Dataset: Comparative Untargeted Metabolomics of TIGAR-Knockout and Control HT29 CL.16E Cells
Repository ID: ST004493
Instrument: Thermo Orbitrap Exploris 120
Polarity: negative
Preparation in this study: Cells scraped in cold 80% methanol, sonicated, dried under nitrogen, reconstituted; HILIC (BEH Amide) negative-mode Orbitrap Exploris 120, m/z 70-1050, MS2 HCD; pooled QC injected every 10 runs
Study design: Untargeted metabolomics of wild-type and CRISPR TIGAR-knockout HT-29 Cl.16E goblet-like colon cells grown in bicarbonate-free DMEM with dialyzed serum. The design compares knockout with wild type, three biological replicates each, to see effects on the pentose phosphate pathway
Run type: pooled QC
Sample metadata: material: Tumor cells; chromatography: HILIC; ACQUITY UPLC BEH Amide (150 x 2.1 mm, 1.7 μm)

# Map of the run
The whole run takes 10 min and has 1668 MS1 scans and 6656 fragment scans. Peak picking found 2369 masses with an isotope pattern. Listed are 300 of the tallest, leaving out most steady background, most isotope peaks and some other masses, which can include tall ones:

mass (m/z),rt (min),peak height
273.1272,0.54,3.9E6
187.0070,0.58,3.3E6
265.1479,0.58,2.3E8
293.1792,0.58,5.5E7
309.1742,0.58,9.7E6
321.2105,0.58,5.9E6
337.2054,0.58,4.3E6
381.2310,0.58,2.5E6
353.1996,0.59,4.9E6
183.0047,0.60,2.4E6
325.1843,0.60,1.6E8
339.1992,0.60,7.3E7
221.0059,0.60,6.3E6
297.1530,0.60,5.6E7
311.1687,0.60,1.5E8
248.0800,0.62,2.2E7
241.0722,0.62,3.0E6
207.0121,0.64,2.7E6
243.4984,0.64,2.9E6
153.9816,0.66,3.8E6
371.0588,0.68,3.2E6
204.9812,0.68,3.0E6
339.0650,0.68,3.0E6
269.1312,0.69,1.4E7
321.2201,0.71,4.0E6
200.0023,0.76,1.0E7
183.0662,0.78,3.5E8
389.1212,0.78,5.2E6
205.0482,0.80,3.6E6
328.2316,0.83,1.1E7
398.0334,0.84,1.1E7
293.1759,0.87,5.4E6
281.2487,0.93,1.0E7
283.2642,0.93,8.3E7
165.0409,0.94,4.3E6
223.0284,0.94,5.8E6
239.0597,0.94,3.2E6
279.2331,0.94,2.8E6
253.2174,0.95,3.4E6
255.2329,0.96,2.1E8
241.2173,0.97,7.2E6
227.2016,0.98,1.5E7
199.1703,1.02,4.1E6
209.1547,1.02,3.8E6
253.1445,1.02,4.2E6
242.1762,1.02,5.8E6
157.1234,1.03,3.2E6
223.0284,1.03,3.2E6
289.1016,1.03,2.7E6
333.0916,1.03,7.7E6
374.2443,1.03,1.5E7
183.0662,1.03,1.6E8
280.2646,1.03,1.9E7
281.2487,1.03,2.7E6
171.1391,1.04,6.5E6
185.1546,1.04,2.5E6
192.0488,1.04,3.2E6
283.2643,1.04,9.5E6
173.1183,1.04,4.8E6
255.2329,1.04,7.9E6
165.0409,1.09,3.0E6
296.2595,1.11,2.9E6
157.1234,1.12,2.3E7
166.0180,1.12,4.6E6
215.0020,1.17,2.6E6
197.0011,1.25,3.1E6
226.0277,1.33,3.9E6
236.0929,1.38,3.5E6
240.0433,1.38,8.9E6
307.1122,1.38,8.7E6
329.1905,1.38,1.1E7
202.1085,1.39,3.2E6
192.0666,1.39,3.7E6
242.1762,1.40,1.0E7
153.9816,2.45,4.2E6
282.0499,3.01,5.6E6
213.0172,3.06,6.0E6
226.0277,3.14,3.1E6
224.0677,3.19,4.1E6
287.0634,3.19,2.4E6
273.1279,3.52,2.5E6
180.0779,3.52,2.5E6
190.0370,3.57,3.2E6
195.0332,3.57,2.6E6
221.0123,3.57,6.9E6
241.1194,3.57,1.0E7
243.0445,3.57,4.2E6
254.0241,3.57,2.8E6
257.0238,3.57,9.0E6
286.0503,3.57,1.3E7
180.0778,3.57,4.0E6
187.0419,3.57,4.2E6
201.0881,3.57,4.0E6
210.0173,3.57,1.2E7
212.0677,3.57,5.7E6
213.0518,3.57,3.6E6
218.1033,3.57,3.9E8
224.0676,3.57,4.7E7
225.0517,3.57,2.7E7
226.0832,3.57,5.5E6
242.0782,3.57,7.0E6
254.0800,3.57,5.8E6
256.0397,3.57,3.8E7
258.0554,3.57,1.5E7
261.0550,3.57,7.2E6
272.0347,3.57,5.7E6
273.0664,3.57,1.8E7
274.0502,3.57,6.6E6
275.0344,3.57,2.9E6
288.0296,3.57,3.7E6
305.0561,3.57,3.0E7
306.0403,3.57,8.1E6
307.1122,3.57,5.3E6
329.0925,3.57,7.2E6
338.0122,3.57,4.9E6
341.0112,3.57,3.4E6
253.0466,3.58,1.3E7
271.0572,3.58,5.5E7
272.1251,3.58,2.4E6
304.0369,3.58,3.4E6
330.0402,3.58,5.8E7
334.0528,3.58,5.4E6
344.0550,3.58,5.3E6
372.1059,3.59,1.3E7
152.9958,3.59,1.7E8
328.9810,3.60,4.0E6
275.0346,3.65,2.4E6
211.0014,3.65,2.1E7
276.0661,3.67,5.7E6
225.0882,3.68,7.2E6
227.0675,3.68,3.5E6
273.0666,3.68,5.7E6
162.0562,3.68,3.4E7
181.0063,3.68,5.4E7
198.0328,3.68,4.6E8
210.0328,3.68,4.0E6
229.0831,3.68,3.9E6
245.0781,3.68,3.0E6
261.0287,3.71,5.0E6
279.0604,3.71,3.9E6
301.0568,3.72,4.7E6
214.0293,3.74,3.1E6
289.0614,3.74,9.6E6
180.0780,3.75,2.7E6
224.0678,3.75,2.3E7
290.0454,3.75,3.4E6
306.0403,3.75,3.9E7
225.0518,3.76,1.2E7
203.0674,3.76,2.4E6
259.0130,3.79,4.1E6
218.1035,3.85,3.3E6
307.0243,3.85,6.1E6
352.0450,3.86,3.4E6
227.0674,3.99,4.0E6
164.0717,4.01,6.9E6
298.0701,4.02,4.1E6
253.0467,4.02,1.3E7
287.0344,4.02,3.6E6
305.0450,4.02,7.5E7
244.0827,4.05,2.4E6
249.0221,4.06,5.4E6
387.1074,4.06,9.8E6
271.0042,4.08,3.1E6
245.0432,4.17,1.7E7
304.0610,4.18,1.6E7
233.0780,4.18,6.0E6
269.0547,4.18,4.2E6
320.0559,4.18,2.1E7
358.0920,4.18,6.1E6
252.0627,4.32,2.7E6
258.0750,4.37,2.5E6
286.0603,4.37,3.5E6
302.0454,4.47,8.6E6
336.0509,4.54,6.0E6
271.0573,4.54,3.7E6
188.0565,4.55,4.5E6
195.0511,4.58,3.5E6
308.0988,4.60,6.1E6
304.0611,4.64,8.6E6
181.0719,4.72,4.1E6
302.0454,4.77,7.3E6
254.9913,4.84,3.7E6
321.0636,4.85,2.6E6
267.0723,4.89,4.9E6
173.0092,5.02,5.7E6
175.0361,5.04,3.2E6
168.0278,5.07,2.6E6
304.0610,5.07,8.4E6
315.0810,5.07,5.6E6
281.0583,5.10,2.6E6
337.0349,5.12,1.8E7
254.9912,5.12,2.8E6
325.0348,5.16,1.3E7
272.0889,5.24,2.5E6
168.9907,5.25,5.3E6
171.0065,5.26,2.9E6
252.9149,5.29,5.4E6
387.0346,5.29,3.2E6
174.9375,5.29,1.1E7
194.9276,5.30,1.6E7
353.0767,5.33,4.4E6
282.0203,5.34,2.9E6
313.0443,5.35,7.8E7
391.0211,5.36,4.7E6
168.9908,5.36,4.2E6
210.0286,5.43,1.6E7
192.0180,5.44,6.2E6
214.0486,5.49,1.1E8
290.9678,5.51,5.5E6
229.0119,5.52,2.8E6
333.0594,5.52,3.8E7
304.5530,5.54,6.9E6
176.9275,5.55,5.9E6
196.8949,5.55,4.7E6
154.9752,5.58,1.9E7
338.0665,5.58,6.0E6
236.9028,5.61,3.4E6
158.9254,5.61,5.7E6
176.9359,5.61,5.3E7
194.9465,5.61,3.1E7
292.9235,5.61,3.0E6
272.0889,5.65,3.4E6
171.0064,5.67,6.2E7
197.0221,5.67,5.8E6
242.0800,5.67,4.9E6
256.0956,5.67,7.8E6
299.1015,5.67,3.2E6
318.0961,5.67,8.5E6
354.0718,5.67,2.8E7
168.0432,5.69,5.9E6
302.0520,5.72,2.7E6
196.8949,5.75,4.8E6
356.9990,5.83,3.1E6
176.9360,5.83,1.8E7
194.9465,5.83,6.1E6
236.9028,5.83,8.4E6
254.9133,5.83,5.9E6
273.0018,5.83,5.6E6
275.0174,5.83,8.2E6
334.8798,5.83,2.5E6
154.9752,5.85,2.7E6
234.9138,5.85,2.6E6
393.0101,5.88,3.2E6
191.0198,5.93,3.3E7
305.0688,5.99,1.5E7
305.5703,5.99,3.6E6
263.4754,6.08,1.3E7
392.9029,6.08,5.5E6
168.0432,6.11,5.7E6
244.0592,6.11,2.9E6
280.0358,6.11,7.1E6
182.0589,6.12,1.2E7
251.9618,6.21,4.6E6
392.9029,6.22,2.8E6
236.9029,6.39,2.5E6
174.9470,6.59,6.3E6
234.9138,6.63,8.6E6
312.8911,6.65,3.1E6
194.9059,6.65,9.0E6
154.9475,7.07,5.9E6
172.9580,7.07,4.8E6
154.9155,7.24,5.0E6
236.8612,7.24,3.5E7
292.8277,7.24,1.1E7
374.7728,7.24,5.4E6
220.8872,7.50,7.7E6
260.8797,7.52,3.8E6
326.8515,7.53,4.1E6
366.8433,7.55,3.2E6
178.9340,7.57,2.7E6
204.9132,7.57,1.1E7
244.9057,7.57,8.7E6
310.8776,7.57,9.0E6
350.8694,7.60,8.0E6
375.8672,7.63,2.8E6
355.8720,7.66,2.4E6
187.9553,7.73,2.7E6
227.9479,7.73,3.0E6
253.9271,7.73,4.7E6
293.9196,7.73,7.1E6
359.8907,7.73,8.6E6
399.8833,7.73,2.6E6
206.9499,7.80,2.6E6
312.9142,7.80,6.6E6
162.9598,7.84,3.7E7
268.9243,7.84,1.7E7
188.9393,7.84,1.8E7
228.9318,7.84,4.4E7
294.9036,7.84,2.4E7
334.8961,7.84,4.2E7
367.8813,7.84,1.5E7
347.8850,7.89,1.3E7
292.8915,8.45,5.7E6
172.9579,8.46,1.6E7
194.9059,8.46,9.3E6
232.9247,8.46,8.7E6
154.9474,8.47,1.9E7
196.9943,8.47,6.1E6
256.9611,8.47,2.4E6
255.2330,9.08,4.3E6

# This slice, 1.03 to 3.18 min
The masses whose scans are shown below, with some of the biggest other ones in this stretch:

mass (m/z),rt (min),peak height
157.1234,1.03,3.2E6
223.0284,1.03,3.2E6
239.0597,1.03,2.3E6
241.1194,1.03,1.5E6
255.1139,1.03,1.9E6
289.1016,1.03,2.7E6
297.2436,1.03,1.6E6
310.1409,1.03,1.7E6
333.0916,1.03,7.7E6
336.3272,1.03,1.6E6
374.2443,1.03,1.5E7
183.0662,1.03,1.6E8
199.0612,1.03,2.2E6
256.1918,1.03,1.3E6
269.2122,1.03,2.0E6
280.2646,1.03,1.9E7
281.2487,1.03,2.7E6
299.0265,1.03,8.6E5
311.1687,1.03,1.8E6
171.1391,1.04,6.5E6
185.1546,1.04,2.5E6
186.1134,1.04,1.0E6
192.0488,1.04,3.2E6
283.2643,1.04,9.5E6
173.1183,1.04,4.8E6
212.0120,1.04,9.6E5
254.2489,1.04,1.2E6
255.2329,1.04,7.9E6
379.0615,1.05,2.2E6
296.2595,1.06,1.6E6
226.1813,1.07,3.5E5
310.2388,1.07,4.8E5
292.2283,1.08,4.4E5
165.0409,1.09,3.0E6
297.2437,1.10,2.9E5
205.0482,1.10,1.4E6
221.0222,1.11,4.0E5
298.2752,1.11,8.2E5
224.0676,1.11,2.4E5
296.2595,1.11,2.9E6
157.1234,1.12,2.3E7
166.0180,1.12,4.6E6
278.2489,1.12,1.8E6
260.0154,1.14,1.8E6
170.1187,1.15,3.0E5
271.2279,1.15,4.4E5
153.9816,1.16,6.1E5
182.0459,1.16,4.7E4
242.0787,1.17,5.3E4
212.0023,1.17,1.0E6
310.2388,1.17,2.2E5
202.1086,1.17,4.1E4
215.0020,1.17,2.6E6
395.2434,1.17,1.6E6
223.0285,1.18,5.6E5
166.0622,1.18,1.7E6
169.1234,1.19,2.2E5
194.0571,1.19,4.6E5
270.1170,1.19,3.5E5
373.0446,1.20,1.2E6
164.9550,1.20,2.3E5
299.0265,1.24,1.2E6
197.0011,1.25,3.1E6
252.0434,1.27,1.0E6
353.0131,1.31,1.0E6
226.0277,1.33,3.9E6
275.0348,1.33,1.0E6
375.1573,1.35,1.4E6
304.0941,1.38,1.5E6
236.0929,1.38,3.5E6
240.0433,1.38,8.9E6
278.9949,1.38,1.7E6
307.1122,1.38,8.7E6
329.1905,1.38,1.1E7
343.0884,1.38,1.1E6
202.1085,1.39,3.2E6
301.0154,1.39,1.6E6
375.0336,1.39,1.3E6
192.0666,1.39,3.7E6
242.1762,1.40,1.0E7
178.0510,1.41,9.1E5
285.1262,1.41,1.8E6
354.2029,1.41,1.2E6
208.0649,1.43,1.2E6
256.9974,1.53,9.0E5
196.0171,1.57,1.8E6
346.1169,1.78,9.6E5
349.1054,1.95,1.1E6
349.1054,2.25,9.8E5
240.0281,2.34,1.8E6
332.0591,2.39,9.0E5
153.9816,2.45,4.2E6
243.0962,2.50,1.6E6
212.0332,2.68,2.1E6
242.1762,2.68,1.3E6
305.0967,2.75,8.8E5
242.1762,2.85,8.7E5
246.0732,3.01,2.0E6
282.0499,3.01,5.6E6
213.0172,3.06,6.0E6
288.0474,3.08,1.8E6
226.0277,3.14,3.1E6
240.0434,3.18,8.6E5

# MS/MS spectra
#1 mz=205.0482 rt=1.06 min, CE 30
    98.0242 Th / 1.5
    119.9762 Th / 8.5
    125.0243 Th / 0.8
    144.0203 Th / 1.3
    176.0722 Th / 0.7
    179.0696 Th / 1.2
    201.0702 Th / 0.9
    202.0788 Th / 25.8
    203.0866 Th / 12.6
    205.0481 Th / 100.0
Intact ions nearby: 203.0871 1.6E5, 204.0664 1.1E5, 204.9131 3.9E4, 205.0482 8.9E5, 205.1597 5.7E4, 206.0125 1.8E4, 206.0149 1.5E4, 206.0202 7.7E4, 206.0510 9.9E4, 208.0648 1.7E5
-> Composition C9H10NaO4-; not identified further. Another ion of the same compound would help confirm this.

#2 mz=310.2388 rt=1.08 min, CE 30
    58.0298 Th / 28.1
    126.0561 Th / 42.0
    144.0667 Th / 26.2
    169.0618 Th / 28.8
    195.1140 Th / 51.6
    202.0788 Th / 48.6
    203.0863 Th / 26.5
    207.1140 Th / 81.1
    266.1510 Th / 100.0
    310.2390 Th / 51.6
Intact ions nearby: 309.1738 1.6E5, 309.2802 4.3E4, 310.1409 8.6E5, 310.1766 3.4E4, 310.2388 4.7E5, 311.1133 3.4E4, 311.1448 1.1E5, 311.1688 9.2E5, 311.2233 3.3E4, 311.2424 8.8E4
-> Tentative composition C18H32NO3-. Some main peaks are unassigned, so the spectrum may be mixed. The spectrum may be mixed.

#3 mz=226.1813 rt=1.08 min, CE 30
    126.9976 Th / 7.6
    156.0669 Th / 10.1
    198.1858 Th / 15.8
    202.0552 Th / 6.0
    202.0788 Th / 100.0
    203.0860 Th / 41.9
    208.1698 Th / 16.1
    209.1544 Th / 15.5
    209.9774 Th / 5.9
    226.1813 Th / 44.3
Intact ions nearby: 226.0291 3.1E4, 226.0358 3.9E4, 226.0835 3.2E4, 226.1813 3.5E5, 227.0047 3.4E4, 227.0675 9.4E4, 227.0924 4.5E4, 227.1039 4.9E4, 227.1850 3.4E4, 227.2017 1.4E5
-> Tentative composition C13H24NO2-. Some main peaks are unassigned, so the spectrum may be mixed.

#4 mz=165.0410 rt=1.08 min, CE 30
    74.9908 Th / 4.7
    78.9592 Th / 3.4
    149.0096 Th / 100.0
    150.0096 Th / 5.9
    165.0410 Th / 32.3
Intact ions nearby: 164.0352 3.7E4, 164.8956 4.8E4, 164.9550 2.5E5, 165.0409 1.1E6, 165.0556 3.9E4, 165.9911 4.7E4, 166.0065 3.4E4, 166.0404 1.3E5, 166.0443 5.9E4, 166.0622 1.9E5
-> Formula candidates: C6H13OS2- 0.36.

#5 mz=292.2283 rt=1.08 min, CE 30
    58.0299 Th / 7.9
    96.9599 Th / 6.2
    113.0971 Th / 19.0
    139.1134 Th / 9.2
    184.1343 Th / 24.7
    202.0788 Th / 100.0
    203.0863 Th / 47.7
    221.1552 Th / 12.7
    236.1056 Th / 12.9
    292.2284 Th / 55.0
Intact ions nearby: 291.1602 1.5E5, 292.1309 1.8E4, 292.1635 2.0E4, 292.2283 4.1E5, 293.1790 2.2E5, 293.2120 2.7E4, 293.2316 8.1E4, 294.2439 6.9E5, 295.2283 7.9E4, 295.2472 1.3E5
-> Small ions: 113.0971 C7H13O-, 58.0299 C2H4NO-.

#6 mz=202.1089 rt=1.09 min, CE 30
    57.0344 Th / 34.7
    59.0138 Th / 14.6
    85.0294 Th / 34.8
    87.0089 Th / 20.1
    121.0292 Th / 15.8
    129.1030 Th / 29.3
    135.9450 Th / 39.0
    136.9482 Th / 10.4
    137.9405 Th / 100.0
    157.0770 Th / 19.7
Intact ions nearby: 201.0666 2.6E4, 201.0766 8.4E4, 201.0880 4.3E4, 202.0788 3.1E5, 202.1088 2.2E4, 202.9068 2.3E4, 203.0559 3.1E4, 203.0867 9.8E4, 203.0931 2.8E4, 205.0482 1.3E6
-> Tentative composition C9H16NO4-. A better scan would help confirm this. The spectrum may be mixed.

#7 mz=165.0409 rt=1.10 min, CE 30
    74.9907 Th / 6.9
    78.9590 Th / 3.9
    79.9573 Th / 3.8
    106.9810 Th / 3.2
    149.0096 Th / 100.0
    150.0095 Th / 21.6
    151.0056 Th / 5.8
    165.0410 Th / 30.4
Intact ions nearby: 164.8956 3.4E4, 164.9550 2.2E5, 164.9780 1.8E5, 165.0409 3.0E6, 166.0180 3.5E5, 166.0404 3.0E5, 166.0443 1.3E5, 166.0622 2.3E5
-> Formula candidates: C6H13OS2- 0.45.

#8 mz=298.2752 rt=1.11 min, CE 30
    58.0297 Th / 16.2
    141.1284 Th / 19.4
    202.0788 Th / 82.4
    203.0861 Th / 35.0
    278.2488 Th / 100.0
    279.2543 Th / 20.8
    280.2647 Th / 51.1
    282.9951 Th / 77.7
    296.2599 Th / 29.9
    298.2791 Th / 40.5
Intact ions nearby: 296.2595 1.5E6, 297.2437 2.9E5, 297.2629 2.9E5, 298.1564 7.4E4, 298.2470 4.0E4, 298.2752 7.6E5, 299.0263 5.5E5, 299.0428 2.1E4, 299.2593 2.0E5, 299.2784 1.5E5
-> Composition C18H36NO2-; not identified further. The spectrum may be mixed.

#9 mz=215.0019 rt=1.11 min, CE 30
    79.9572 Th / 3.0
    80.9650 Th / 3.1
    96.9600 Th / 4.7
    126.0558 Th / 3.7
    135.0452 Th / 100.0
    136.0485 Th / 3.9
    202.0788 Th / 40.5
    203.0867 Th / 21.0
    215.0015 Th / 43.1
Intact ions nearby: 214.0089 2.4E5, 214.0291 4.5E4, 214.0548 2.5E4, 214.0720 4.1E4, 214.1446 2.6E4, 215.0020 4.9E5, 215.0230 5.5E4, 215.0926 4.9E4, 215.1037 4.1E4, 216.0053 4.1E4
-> Likely formula C8H8O5S ([M-H]-, ion C8H7O5S-). Confidence 1.00. Likely class: Organic sulfuric acids and derivatives.
Peaks:
  96.9600 = HO4S- loss of C8H6O
  135.0452 = C8H7O2- loss of SO3
  215.0015 = C8H7O5S- precursor
Ranked candidates for C8H8O5S [M-H]-:
  (5-ethenyl-2-hydroxyphenyl)oxidanesulfonic acid, C=Cc1ccc(O)c(OS(=O)(=O)O)c1, p=0.17
  something else, p=0.83

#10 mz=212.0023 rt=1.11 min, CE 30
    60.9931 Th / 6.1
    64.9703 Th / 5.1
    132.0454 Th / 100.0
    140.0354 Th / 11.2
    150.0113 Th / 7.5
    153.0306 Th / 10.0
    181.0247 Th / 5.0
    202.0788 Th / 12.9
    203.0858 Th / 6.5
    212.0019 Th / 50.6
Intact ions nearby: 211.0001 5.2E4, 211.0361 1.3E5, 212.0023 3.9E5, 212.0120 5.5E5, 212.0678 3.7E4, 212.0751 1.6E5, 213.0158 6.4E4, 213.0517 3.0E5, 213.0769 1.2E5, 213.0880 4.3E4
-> Likely formula C8H7NO4S ([M-H]-, ion C8H6NO4S-). Confidence 0.98.
Peaks:
  60.9931 = CHO3- loss of C7H5NOS
  64.9703 = HO2S- loss of C8H5NO2
  132.0454 = C8H6NO- loss of SO3
  140.0354 = C6H6NO3- loss of C2OS
  212.0019 = C8H6NO4S- precursor
Ranked candidates for C8H7NO4S [M-H]-:
  Indoxyl sulfate, O=S(=O)(O)Oc1c[nH]c2ccccc12, p=0.20
  1H-indol-7-yl hydrogen sulfate, O=S(=O)(O)Oc1cccc2cc[nH]c12, p=0.06
  O=S(=O)(O)Oc1ccc2[nH]ccc2c1 (in silico), p=0.03
  something else, p=0.71

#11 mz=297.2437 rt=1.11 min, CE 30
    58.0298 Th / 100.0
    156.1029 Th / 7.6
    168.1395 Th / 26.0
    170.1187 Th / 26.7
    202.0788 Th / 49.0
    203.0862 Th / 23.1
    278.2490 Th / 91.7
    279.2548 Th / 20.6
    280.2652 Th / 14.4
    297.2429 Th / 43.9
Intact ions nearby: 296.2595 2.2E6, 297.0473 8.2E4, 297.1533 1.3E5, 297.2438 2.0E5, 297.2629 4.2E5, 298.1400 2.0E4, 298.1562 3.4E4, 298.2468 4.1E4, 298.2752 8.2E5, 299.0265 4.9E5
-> Tentative composition C18H33O3-. Some main peaks are unassigned, so the spectrum may be mixed. The spectrum may be mixed.

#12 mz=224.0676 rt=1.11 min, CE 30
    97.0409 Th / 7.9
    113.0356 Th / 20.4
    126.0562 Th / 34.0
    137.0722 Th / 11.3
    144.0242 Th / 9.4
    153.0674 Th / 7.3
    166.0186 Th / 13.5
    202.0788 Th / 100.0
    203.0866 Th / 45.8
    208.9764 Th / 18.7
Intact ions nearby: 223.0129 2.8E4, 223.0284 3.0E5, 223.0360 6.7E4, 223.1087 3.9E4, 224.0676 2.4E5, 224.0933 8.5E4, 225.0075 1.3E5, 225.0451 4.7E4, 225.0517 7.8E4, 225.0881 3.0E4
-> Tentative composition C9H10N3O4-. Some main peaks are unassigned, so the spectrum may be mixed.

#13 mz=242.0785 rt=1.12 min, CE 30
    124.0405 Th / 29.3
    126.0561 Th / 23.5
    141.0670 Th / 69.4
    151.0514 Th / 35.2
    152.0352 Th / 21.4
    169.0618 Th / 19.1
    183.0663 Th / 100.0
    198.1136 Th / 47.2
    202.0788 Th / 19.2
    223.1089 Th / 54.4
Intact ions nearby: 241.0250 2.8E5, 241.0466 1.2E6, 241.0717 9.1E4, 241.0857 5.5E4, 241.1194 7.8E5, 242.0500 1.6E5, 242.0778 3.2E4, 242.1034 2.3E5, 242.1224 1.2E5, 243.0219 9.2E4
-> Tentative composition C9H12N3O5-. Confidence 0.86. The spectrum may be mixed.
Peaks:
  124.0405 = C6H6NO2- loss of C3H6N2O3
  126.0561 = C6H8NO2- loss of C3H4N2O3
  141.0670 = C6H9N2O2- loss of C3H3NO3
  151.0514 = C7H7N2O2- loss of C2H5NO3
  152.0352 = C7H6NO3- loss of C2H6N2O2
  169.0618 = C7H9N2O3- loss of C2H3NO2

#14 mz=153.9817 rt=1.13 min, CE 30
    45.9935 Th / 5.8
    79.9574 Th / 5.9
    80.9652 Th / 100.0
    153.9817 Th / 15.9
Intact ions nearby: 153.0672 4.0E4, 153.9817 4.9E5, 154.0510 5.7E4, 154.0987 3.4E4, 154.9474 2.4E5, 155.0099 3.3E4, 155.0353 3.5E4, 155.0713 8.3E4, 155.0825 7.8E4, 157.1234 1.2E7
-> Likely formula C2H5NO5S ([M-H]-, ion C2H4NO5S-). Confidence 1.00.
Peaks:
  80.9652 = HO3S- loss of C2H3NO2
  153.9817 = C2H4NO5S- precursor
Ranked candidates for C2H5NO5S [M-H]-:
  2-nitroethanesulfonic acid, O=[N+]([O-])CCS(=O)(=O)O, p=0.58
  something else, p=0.42

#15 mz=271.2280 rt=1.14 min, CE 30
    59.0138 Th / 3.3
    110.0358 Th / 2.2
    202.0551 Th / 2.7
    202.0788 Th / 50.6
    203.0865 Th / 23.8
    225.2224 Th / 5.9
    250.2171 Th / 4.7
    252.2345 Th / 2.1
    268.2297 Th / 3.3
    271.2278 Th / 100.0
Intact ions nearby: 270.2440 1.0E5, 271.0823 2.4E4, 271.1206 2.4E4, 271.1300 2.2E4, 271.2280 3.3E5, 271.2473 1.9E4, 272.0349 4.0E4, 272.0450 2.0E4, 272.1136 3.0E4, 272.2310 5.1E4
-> Tentative composition C16H31O3-.

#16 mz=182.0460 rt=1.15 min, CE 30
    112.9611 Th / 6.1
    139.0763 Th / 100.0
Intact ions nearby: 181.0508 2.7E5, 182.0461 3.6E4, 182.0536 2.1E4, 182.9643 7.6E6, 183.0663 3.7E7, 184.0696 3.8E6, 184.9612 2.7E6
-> Tentative composition C8H8NO4-. Another ion of the same compound would help confirm this. Some main peaks are unassigned, so the spectrum may be mixed. The spectrum may be mixed.

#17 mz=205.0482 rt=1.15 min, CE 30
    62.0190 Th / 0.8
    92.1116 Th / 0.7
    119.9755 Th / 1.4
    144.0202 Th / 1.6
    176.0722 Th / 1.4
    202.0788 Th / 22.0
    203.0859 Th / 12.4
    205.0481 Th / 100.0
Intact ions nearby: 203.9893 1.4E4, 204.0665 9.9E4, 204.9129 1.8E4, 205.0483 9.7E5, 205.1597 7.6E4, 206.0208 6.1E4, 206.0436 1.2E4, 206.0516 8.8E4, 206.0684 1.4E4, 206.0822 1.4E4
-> Composition C9H10NaO4-; not identified further. Another ion of the same compound would help confirm this.

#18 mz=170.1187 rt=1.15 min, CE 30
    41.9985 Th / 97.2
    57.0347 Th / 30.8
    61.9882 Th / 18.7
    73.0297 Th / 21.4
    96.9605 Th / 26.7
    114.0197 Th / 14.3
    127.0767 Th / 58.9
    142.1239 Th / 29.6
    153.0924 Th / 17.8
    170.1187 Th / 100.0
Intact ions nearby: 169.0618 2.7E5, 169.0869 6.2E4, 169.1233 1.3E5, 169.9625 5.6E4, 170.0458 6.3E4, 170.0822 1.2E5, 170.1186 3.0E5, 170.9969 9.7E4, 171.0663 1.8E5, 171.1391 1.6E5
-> Composition C9H16NO2-; not identified further. Confidence 0.97.
Peaks:
  41.9985 = CNO- loss of C8H16O
  57.0347 = C3H5O- loss of C6H11NO
  73.0297 = C3H5O2- loss of C6H11N
  127.0767 = C7H11O2- loss of C2H5N
  142.1239 = C8H16NO- loss of CO
  153.0924 = C9H13O2- loss of NH3
  170.1187 = C9H16NO2- precursor

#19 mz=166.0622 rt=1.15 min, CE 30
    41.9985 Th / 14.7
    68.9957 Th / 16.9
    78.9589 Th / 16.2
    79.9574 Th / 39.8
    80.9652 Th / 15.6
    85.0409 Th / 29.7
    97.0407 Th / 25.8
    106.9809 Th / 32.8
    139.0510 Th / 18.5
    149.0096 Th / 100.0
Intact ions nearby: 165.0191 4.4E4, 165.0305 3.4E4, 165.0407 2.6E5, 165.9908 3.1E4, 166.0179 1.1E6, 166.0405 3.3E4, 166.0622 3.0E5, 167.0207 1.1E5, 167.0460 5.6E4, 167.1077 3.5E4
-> Composition C7H8N3O2-; not identified further. A better scan would help confirm this. The spectrum may be mixed.

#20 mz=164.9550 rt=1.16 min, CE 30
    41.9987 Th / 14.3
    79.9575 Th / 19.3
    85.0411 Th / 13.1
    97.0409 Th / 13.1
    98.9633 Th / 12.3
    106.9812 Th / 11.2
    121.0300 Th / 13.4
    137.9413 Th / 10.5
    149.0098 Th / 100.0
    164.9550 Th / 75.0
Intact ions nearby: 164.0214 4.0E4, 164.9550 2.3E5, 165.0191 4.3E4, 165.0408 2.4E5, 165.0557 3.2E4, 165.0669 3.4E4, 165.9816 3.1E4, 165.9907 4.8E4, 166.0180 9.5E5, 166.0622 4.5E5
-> No annotation. The spectrum may be mixed.

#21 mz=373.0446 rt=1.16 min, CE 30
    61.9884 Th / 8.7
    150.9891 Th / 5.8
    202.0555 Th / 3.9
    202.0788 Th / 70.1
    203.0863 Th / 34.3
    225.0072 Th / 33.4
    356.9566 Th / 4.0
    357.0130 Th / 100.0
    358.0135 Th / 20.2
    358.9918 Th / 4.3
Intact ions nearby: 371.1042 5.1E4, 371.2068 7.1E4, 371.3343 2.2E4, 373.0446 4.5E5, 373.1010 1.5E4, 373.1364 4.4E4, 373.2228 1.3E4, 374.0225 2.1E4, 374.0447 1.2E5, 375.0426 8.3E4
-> Formula candidates: C13H14N2O9P- 0.10.

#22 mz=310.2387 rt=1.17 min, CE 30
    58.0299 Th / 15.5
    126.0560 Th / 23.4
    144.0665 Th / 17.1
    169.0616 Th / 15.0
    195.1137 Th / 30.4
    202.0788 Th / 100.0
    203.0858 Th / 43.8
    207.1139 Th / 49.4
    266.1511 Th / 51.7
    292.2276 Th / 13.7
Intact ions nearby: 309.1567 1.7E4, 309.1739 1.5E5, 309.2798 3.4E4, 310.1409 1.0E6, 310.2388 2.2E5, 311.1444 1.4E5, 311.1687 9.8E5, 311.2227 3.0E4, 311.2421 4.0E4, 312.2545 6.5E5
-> Tentative composition C18H32NO3-. Some main peaks are unassigned, so the spectrum may be mixed. The spectrum may be mixed.

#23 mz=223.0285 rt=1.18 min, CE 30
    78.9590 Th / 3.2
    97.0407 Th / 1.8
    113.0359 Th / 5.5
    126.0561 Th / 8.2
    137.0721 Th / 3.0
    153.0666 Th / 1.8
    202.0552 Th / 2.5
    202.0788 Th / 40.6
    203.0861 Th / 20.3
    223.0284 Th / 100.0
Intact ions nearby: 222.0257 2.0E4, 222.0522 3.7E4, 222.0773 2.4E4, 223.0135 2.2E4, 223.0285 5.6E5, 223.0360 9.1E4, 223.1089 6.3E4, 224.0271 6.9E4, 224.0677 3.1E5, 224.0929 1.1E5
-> Unassigned.

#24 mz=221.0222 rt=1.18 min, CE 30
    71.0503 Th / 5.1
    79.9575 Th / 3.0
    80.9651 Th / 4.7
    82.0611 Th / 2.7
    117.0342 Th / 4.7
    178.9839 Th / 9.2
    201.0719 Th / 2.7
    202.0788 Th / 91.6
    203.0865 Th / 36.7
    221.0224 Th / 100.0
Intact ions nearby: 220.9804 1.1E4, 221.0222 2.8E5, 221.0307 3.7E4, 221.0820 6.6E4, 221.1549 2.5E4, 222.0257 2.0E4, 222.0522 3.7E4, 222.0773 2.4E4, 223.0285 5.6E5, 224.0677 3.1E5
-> Small ions: 117.0342 C8H5O-, 71.0503 C4H7O-.

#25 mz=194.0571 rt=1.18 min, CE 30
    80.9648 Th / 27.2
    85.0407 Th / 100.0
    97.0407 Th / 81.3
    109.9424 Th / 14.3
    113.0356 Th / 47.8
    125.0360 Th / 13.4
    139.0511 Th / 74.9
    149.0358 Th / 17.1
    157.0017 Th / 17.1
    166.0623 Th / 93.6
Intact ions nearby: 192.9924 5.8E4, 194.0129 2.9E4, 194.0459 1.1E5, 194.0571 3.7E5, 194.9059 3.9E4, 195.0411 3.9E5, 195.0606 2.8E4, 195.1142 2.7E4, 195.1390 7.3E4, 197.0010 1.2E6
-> Composition C8H8N3O3-; not identified further. Confidence 0.95.
Peaks:
  85.0407 = C3H5N2O- loss of C5H3NO2
  97.0407 = C4H5N2O- loss of C4H3NO2
  113.0356 = C4H5N2O2- loss of C4H3NO
  125.0360 = C5H5N2O2- loss of C3H3NO
  139.0511 = C6H7N2O2- loss of C2HNO
  149.0358 = C7H5N2O2- loss of CH3NO
  166.0623 = C7H8N3O2- loss of CO

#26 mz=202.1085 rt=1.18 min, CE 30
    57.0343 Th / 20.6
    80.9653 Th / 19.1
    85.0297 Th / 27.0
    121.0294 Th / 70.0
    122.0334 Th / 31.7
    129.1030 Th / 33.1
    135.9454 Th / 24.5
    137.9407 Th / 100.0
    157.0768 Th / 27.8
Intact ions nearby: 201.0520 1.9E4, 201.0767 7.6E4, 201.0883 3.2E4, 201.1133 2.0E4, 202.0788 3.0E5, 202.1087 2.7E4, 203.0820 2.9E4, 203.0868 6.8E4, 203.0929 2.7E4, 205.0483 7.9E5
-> Tentative composition C9H16NO4-. The spectrum may be mixed.

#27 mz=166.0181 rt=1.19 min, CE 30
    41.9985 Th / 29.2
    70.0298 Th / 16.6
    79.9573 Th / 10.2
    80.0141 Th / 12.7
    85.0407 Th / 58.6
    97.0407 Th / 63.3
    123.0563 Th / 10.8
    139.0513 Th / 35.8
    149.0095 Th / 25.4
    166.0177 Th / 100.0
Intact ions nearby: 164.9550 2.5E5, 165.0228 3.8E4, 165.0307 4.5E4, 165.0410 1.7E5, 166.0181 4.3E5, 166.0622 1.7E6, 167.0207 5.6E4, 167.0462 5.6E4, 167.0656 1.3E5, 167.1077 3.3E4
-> Tentative composition C4H8NO4S-. The spectrum may be mixed.

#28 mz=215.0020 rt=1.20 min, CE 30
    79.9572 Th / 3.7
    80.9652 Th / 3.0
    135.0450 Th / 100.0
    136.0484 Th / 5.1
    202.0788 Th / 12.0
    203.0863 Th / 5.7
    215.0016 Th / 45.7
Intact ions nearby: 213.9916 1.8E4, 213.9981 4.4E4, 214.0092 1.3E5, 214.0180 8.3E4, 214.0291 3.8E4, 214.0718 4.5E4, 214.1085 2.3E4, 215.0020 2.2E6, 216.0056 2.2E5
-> Likely formula C8H8O5S ([M-H]-, ion C8H7O5S-). Confidence 1.00.
Peaks:
  135.0450 = C8H7O2- loss of SO3
  215.0016 = C8H7O5S- precursor
Ranked candidates for C8H8O5S [M-H]-:
  (5-ethenyl-2-hydroxyphenyl)oxidanesulfonic acid, C=Cc1ccc(O)c(OS(=O)(=O)O)c1, p=0.17
  something else, p=0.83

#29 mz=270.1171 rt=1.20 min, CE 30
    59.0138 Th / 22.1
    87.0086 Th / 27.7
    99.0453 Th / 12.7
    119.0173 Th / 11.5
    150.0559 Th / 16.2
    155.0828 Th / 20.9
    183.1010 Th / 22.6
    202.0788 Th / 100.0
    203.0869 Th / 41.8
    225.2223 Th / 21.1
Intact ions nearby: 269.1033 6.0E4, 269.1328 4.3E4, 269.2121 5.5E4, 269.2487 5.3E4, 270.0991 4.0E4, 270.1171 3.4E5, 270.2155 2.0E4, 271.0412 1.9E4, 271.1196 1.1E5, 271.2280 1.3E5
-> Small ions: 99.0453 C5H7O2-, 87.0086 C3H3O3-, 59.0138 C2H3O2-.

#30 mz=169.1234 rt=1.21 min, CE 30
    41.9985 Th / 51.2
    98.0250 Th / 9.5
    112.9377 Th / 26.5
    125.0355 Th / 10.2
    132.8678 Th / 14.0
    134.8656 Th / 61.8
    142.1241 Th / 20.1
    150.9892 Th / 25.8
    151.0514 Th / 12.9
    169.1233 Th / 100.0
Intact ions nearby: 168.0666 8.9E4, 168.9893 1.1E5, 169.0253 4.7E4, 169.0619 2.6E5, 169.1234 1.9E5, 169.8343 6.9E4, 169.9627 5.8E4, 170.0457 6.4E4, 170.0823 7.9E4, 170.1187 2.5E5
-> Tentative composition C10H17O2-. Some main peaks are unassigned, so the spectrum may be mixed. The spectrum may be mixed.

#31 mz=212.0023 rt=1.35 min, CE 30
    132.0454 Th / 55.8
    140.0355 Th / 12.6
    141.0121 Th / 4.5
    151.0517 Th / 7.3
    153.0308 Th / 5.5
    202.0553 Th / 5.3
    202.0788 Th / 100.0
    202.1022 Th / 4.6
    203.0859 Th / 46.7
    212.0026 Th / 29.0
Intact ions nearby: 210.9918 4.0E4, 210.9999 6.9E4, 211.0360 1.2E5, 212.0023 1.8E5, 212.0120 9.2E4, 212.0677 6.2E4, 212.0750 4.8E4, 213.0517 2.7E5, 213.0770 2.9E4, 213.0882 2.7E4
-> Likely formula C8H7NO4S ([M-H]-, ion C8H6NO4S-). Some main peaks are unassigned, so the spectrum may be mixed. The spectrum may be mixed.

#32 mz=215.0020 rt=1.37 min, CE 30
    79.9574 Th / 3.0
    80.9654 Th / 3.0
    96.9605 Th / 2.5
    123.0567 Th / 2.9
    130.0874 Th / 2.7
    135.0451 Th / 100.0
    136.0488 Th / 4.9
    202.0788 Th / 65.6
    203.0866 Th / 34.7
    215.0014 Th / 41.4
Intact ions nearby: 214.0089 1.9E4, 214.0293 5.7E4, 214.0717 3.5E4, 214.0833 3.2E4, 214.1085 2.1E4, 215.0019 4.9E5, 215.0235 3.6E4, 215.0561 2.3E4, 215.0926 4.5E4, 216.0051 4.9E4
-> Likely formula C8H8O5S ([M-H]-, ion C8H7O5S-).

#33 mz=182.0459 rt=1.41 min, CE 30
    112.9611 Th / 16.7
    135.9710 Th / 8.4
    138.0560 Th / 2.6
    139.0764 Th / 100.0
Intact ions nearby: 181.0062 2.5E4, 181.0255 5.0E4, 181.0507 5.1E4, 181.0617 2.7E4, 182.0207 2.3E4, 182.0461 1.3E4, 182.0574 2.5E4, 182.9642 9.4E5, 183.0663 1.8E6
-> Tentative composition C8H8NO4-. Some main peaks are unassigned, so the spectrum may be mixed. The spectrum may be mixed.

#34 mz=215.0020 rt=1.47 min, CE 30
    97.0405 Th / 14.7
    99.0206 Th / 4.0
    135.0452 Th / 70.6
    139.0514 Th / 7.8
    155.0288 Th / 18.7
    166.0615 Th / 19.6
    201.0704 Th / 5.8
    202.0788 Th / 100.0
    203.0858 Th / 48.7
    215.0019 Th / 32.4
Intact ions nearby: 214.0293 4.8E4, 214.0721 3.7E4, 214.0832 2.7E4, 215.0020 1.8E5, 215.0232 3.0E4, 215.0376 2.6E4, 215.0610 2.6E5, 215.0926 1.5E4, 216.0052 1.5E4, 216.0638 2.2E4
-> Mass differences fit SO3 to 135.0452. The spectrum may be mixed.

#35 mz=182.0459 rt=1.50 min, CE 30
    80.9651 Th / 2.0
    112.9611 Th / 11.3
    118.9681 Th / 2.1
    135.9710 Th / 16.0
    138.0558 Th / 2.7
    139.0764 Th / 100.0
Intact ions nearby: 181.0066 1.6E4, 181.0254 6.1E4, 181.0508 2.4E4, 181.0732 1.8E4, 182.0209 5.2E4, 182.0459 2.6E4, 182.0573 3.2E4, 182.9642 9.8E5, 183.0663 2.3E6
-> Tentative composition C8H8NO4-. Some main peaks are unassigned, so the spectrum may be mixed. The spectrum may be mixed.

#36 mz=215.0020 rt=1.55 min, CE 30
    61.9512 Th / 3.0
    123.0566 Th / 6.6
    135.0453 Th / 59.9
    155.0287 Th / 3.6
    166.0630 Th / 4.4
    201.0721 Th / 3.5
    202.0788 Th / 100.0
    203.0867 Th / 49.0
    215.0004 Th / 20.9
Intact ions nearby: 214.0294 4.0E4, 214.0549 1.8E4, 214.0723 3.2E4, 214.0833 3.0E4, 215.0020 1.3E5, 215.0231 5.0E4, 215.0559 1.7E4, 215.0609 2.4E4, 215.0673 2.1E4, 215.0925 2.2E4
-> Mass differences fit SO3 to 135.0453. The spectrum may be mixed.

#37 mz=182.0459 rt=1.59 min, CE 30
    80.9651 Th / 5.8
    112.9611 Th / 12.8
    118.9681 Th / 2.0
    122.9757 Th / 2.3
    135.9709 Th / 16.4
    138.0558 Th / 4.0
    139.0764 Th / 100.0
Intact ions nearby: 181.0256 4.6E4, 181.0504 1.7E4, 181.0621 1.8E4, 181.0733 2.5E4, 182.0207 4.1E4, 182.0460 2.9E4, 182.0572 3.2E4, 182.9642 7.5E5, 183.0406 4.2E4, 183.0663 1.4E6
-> Tentative composition C8H8NO4-. Some main peaks are unassigned, so the spectrum may be mixed. The spectrum may be mixed.

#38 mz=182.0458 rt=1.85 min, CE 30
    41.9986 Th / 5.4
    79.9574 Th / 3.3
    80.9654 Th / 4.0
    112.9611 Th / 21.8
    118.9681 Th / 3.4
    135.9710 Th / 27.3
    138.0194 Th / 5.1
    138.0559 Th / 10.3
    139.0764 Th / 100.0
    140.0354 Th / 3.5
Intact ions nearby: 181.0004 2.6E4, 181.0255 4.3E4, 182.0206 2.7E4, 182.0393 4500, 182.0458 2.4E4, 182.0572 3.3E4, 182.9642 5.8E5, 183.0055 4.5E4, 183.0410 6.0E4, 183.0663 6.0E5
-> Tentative composition C8H8NO4-. Some main peaks are unassigned, so the spectrum may be mixed. The spectrum may be mixed.

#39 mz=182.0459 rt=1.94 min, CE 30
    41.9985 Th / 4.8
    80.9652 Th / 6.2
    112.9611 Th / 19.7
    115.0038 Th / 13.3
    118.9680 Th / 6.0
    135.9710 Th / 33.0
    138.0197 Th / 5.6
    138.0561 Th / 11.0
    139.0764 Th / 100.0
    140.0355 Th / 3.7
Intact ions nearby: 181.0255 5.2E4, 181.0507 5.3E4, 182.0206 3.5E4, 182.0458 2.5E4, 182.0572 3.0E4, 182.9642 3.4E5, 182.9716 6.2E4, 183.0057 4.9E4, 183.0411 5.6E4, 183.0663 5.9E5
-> Tentative composition C8H8NO4-. Some main peaks are unassigned, so the spectrum may be mixed. The spectrum may be mixed.

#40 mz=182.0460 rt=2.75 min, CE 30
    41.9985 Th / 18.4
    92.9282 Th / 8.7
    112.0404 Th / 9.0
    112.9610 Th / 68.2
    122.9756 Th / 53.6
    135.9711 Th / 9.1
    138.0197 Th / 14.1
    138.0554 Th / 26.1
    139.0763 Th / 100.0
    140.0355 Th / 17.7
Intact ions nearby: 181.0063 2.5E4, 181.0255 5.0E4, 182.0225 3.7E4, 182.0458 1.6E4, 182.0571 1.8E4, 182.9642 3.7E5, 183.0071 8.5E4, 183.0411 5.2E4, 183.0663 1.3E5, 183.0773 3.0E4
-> Tentative composition C8H8NO4-. Another ion of the same compound would help confirm this. Some main peaks are unassigned, so the spectrum may be mixed. The spectrum may be mixed.

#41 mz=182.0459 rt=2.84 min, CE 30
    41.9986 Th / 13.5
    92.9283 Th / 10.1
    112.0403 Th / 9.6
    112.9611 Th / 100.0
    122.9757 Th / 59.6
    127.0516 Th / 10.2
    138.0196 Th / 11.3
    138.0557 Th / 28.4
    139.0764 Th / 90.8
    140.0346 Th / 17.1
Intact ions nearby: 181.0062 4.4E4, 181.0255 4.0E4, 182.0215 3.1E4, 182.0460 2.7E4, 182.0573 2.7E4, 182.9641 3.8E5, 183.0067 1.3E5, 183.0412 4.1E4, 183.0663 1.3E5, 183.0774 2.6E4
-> Tentative composition C8H8NO4-. Another ion of the same compound would help confirm this. Some main peaks are unassigned, so the spectrum may be mixed. The spectrum may be mixed.

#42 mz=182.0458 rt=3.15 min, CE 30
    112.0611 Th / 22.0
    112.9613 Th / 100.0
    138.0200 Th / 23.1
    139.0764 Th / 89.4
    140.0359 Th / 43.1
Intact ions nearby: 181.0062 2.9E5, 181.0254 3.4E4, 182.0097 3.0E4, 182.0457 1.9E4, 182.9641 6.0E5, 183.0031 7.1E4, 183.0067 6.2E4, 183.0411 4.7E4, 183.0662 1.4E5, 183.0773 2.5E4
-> Tentative composition C8H8NO4-. Another ion of the same compound would help confirm this. Some main peaks are unassigned, so the spectrum may be mixed. The spectrum may be mixed.

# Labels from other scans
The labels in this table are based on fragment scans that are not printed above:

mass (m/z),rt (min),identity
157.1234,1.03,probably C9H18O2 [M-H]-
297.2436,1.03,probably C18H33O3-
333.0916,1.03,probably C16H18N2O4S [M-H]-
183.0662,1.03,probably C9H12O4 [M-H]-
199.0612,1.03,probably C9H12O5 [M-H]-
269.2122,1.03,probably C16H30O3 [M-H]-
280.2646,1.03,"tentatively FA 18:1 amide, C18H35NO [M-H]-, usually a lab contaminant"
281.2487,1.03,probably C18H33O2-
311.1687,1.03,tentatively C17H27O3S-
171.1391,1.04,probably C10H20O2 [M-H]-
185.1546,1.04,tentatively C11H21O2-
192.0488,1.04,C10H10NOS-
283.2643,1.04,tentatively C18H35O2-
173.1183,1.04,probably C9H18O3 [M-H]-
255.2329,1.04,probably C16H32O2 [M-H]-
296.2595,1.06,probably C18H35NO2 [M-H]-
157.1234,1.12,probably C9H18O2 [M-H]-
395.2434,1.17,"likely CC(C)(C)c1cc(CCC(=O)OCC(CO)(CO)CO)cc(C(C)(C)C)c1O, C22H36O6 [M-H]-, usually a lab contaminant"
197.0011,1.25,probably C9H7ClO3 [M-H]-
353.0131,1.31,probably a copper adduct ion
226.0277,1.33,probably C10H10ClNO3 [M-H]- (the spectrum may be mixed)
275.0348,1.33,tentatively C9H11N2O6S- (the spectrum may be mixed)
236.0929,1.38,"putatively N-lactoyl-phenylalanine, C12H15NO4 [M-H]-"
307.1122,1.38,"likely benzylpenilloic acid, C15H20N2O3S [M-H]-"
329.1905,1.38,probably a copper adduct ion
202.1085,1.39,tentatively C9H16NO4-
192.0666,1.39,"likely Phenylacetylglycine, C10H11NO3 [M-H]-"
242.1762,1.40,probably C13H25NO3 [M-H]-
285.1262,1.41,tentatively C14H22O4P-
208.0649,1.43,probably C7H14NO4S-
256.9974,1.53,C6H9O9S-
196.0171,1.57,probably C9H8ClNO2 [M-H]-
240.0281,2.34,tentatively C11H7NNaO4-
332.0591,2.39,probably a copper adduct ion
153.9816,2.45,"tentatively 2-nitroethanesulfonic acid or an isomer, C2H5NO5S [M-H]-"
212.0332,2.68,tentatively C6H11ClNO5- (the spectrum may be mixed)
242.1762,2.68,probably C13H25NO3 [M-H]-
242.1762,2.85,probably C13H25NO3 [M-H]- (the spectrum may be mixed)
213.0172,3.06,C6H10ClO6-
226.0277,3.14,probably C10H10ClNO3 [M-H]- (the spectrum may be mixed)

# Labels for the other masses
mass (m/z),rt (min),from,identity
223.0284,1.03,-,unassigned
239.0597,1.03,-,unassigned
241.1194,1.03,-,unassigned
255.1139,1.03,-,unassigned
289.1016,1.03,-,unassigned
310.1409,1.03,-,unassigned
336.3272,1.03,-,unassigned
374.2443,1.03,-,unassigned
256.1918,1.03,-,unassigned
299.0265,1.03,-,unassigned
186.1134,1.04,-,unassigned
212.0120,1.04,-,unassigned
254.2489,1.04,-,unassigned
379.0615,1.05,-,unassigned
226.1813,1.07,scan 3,tentatively C13H24NO2- (the spectrum may be mixed)
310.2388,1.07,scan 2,tentatively C18H32NO3- (the spectrum may be mixed)
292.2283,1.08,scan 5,unassigned
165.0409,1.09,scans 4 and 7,unassigned
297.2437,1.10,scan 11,tentatively C18H33O3- (the spectrum may be mixed)
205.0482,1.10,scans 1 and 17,probably C9H10NaO4-
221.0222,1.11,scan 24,unassigned
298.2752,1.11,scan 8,probably C18H36NO2- (the spectrum may be mixed)
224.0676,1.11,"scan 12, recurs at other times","tentatively C9H10N3O4- (the spectrum may be mixed) (perhaps background, or a peak's tail)"
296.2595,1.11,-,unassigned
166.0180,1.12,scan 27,tentatively C4H8NO4S- (the spectrum may be mixed)
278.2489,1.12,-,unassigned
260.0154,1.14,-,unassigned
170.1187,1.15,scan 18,C9H16NO2-
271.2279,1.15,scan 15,tentatively C16H31O3-
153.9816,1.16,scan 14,probably C2H5NO5S [M-H]-
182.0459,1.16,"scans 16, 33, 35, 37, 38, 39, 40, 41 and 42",tentatively C8H8NO4- (the spectrum may be mixed)
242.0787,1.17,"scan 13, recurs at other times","tentatively C9H12N3O5- (the spectrum may be mixed) (perhaps background, or a peak's tail)"
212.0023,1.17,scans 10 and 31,probably C8H7NO4S [M-H]-
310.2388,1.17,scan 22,tentatively C18H32NO3- (the spectrum may be mixed)
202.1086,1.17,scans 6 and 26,tentatively C9H16NO4- (the spectrum may be mixed)
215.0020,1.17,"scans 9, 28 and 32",probably C8H8O5S [M-H]-
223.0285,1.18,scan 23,unassigned
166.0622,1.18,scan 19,probably C7H8N3O2- (the spectrum may be mixed)
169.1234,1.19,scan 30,tentatively C10H17O2- (the spectrum may be mixed)
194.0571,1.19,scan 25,C8H8N3O3-
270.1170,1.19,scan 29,unassigned
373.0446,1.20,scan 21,unassigned
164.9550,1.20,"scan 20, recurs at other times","unassigned (perhaps background, or a peak's tail)"
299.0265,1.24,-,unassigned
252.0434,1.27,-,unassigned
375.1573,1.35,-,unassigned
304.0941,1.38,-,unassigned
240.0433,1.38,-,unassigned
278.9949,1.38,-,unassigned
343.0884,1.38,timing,probably [M+Cl]- of the molecule that gives 307.1122 (likely benzylpenilloic acid)
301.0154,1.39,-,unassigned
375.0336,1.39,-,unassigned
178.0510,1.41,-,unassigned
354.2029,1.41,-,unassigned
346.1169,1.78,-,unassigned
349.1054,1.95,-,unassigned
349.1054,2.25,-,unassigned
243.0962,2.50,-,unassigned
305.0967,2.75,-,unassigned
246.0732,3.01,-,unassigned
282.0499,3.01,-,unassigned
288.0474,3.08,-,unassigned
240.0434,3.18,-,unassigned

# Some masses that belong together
- At 1.38 min, 2 masses probably come from one molecule, likely benzylpenilloic acid (C15H20N2O3S): 307.1122 [M-H]- and 343.0884 [M+Cl]-.